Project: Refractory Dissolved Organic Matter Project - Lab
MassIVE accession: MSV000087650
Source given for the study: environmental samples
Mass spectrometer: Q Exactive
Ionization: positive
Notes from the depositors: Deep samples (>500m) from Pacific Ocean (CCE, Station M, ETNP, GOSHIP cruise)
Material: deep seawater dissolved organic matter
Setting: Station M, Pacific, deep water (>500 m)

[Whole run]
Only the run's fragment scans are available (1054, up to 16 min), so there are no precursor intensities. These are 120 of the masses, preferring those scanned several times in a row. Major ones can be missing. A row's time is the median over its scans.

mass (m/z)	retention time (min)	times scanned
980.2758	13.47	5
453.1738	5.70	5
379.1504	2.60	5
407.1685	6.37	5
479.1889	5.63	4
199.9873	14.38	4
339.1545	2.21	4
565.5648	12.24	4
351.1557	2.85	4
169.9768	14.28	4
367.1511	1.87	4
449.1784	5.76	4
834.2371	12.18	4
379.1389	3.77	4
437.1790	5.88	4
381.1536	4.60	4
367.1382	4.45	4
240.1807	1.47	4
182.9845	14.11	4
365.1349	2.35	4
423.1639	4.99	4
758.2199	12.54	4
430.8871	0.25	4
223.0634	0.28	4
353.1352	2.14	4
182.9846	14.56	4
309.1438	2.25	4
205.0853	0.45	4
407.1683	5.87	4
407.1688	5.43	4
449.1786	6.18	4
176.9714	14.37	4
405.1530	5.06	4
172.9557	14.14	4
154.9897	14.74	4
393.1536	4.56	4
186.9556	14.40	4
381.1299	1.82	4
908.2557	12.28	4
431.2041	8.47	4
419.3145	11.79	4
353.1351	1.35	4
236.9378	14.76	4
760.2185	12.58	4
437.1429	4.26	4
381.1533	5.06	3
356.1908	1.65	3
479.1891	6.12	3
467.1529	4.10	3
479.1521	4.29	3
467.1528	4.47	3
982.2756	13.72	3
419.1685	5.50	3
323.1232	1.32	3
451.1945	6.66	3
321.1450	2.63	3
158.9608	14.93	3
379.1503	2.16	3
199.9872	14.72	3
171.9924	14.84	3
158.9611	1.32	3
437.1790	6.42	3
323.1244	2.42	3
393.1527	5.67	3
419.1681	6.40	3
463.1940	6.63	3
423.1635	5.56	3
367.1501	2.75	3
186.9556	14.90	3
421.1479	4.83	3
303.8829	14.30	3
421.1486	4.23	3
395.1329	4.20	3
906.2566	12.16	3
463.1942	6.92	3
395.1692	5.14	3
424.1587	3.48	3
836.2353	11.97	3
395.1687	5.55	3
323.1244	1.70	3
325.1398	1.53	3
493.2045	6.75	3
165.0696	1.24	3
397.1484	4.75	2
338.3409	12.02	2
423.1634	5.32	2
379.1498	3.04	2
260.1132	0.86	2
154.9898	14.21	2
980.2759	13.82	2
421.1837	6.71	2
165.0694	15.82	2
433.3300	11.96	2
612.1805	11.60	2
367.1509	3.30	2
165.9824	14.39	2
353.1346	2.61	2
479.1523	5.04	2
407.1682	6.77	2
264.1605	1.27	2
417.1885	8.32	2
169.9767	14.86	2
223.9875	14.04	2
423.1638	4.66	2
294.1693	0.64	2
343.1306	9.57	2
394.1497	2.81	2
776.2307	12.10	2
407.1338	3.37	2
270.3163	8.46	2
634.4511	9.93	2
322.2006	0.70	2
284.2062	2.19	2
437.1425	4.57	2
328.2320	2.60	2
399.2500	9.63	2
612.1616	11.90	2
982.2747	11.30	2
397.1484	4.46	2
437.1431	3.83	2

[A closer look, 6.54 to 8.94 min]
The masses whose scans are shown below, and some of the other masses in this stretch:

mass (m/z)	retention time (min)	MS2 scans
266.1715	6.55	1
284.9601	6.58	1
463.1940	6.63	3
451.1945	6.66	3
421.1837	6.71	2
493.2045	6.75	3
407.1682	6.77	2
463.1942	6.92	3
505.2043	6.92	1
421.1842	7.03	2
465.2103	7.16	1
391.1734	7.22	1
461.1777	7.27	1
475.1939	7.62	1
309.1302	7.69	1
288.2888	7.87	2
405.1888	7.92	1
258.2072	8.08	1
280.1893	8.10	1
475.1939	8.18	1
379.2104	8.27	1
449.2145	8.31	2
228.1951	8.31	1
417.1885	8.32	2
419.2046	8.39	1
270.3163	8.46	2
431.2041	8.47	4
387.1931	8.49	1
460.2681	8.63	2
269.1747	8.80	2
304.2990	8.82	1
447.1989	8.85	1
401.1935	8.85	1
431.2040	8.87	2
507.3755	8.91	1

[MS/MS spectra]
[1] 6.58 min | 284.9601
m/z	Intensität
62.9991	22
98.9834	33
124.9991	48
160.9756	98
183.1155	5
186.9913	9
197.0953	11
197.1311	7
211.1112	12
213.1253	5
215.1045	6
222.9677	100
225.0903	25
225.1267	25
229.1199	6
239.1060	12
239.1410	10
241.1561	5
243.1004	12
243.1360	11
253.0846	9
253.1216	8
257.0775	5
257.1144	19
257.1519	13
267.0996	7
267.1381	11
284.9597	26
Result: [M+H]+ of C6H12Cl3O4P; best candidate, uncertain: Tris(2-chloroethyl) phosphate, O=P(OCCCl)(OCCCl)OCCCl. (p = 0.61). Class: Organic phosphoric acids and derivatives.
Ranked candidates for C6H12Cl3O4P [M+H]+: 0.61 Tris(2-chloroethyl) phosphate, O=P(OCCCl)(OCCCl)OCCCl | 0.39 not listed

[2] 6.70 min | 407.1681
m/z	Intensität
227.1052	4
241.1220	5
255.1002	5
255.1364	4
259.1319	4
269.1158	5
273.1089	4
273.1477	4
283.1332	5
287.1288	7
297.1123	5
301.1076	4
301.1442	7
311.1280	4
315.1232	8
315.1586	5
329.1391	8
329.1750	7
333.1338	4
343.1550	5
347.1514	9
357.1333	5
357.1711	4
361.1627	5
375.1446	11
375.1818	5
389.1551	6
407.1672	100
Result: Tentative composition C21H27O8+. A better scan would help confirm this.

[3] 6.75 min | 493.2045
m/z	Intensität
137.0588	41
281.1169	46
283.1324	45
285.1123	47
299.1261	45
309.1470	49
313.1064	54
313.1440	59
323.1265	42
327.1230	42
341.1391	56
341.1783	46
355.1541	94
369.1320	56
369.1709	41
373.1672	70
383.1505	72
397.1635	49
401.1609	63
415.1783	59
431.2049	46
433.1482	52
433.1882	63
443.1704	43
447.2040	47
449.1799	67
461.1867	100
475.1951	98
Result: Tentative composition C25H33O10+. A better scan would help confirm this.

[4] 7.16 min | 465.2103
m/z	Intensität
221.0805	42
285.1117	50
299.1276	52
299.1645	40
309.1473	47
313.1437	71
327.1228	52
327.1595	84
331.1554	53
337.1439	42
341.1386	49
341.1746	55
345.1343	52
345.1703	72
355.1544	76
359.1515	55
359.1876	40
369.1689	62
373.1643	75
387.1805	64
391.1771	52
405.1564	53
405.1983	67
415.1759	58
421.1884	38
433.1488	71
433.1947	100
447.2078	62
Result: Tentative composition C24H33O9+. A better scan would help confirm this.

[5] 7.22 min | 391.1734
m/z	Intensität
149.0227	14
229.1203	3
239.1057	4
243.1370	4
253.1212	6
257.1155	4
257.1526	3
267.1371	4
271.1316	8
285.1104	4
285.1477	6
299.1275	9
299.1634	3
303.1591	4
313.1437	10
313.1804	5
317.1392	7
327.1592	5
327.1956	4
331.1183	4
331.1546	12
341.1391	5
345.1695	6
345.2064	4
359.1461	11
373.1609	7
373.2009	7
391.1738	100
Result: Likely formula C21H26O7 ([M+H]+, ion C21H27O7+).

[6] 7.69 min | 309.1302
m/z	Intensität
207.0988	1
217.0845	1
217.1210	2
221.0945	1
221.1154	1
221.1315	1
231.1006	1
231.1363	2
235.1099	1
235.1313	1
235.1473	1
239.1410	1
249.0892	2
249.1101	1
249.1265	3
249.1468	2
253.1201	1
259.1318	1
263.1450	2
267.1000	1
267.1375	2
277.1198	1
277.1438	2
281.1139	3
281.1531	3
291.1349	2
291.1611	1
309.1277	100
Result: Reads as calcium adduct ion (CaC14H25N2OS+). (p = 0.54)

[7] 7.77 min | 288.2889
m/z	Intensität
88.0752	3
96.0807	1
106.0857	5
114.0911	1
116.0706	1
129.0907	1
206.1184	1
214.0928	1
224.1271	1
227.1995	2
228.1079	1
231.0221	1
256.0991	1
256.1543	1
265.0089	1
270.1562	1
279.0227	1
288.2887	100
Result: The ion is C17H38NO2+. (p = 0.99).
Fragment ions: 288.2887 precursor | 129.0907 C7H13O2+ | 114.0911 C6H12NO+ | 106.0857 C4H12NO2+ (C13H26 lost) | 96.0807 C6H10N+ | 88.0752 C4H10NO+

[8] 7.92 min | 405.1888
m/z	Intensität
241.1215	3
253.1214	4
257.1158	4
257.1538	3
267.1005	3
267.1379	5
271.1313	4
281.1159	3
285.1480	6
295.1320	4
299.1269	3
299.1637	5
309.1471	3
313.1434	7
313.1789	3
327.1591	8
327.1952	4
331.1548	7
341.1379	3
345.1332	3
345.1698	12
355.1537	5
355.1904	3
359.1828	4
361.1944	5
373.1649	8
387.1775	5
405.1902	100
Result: Likely formula C22H28O7 ([M+H]+, ion C22H29O7+).

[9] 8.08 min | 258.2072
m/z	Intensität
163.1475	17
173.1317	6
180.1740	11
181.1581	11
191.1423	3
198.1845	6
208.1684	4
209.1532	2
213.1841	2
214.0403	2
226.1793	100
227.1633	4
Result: Unassigned.

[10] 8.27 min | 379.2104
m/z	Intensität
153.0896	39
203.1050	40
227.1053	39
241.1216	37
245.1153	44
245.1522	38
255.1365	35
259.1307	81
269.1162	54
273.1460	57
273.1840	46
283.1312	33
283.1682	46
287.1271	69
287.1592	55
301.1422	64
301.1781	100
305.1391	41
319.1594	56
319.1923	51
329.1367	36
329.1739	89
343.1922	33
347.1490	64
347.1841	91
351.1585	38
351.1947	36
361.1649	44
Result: The ion is C21H31O6+. (p = 1.00).
Fragment ions: 347.1841 C20H27O5+ (CH4O lost) | 329.1739 C20H25O4+ | 301.1781 C19H25O3+ (C2H6O3 lost) | 301.1422 C18H21O4+ | 283.1682 C19H23O2+ | 283.1312 C18H19O3+ | 273.1840 C18H25O2+ (C3H6O4 lost) | 259.1307 C16H19O3+ (C5H12O3 lost) | 245.1522 C16H21O2+ (C5H10O4 lost) | 245.1153 C15H17O3+ (C6H14O3 lost) | 203.1050 C13H15O2+ (C8H16O4 lost) | 153.0896 C9H13O2+

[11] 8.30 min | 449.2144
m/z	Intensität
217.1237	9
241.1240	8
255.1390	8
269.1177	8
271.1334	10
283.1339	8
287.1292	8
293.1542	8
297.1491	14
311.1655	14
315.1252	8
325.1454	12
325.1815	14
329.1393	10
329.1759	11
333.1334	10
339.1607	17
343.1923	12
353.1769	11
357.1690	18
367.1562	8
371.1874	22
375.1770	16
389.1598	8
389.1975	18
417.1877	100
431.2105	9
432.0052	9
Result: Mass differences fit CH4O to 417.1877.

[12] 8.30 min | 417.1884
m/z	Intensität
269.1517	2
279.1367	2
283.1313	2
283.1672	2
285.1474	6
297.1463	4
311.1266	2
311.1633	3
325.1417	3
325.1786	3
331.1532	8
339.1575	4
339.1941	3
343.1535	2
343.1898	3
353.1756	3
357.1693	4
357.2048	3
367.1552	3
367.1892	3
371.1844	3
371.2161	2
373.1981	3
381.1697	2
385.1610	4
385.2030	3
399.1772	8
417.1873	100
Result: Mass differences fit H2O to 399.1772, CH4O to 385.1610, CO2 to 373.1981.

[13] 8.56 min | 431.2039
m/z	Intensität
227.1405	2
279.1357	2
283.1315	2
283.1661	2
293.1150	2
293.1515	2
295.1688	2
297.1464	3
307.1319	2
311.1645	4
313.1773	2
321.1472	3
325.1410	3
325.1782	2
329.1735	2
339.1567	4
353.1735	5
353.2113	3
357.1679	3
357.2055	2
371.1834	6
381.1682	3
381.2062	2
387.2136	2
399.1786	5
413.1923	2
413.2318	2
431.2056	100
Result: Tentative composition C24H31O7+. A better scan would help confirm this. (p = 0.83).
Fragment ions: 431.2056 precursor | 399.1786 C23H27O6+ (CH4O lost) | 381.1682 C23H25O5+ | 371.1834 C22H27O5+ (C2H4O2 lost) | 357.1679 C21H25O5+ (C3H6O2 lost) | 353.1735 C22H25O4+ (C2H6O3 lost) | 339.1567 C21H23O4+ (C3H8O3 lost) | 329.1735 C20H25O4+ (C4H6O3 lost) | 325.1782 C21H25O3+ (C3H6O4 lost) | 325.1410 C20H21O4+ (C4H10O3 lost) | 321.1472 C21H21O3+ | 297.1464 C19H21O3+ (C5H10O4 lost) | 295.1688 C20H23O2+ (C4H8O5 lost) | 293.1515 C20H21O2+ (C4H10O5 lost) | 283.1315 C18H19O3+ (C6H12O4 lost) | 279.1357 C19H19O2+ (C5H12O5 lost)

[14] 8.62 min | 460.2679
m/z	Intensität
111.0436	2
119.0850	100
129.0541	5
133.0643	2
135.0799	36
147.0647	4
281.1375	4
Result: Tentative composition C26H38NO6+. A better scan would help confirm this. (p = 0.70).
Fragment ions: 135.0799 C9H11O+ | 129.0541 C6H9O3+ | 119.0850 C9H11+

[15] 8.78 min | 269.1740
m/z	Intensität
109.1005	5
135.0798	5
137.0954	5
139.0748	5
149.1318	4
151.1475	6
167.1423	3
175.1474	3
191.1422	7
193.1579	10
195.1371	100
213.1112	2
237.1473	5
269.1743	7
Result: Likely formula C15H24O4 ([M+H]+, ion C15H25O4+). (p = 0.90).
Fragment ions: 269.1743 precursor | 237.1473 C14H21O3+ (CH4O lost) | 195.1371 C12H19O2+ (C3H6O2 lost) | 193.1579 C13H21O+ (C2H4O3 lost) | 191.1422 C13H19O+ (C2H6O3 lost) | 151.1475 C11H19+ (C4H6O4 lost) | 139.0748 C8H11O2+ (C7H14O2 lost) | 137.0954 C9H13O+ (C6H12O3 lost) | 135.0798 C9H11O+ (C6H14O3 lost) | 109.1005 C8H13+ (C7H12O4 lost)

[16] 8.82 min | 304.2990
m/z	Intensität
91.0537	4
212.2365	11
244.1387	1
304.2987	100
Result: The ion is C21H38N+. (p = 1.00). Class: Benzene and substituted derivatives.
Fragment ions: 304.2987 precursor | 212.2365 C14H30N+ (C7H8 lost) | 91.0537 C7H7+

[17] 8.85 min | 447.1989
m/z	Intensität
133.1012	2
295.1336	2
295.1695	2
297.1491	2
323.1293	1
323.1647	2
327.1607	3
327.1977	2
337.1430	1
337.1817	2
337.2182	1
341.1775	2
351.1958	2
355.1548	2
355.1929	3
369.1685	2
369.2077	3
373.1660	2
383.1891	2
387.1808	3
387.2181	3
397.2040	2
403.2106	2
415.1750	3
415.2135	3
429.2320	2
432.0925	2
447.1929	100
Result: Tentative composition C24H31O8+. A better scan would help confirm this.

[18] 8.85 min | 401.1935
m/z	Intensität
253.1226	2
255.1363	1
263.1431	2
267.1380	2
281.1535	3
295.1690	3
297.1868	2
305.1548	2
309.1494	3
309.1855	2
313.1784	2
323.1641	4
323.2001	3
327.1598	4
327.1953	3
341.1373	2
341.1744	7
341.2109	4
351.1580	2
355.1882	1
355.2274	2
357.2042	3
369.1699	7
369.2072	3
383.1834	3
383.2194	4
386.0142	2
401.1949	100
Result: Mass differences fit H2O to 383.1834, CO2 to 357.2042, CH2O2 to 355.1882, C6H10O4 to 255.1363.

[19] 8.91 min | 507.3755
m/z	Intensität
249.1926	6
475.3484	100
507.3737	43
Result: Tentative composition C27H52N2NaO5+. (p = 0.85).
Ranked candidates for C27H52N2O5 [M+Na]+: 0.11 CCCCCCCCCCCCCC=CC(O)C(CO)NC(=O)CCCCCCNC(=O)OC | 0.89 not listed
Fragment ions: 507.3737 precursor | 475.3484 C26H48N2NaO4+ (CH4O lost) | 249.1926 C13H26N2NaO+

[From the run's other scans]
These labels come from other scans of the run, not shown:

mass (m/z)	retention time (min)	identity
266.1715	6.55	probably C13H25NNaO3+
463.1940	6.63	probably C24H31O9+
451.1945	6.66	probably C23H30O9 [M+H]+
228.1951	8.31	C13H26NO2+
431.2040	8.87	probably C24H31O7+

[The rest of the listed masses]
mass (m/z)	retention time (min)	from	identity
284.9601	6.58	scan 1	tentatively Tris(2-chloroethyl) phosphate, C6H12Cl3O4P [M+H]+, usually a lab contaminant
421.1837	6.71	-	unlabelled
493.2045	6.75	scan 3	tentatively C25H33O10+
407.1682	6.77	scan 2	tentatively C21H27O8+
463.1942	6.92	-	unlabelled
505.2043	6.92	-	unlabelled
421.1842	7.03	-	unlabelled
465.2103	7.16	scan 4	tentatively C24H33O9+
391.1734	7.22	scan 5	probably C21H26O7 [M+H]+
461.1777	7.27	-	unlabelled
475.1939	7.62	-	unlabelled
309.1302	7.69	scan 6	probably a calcium adduct ion
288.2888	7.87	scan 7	C17H38NO2+
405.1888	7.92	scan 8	probably C22H28O7 [M+H]+
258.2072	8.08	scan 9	unlabelled
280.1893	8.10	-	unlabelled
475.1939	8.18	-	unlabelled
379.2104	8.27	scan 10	C21H31O6+
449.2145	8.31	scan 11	unlabelled
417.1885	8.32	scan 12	unlabelled
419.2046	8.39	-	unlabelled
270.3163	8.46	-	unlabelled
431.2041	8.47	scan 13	tentatively C24H31O7+
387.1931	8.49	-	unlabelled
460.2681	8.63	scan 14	tentatively C26H38NO6+
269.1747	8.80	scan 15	probably C15H24O4 [M+H]+
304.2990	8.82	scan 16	C21H38N+
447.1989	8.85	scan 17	tentatively C24H31O8+
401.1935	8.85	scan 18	unlabelled
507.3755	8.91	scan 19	tentatively C27H52N2NaO5+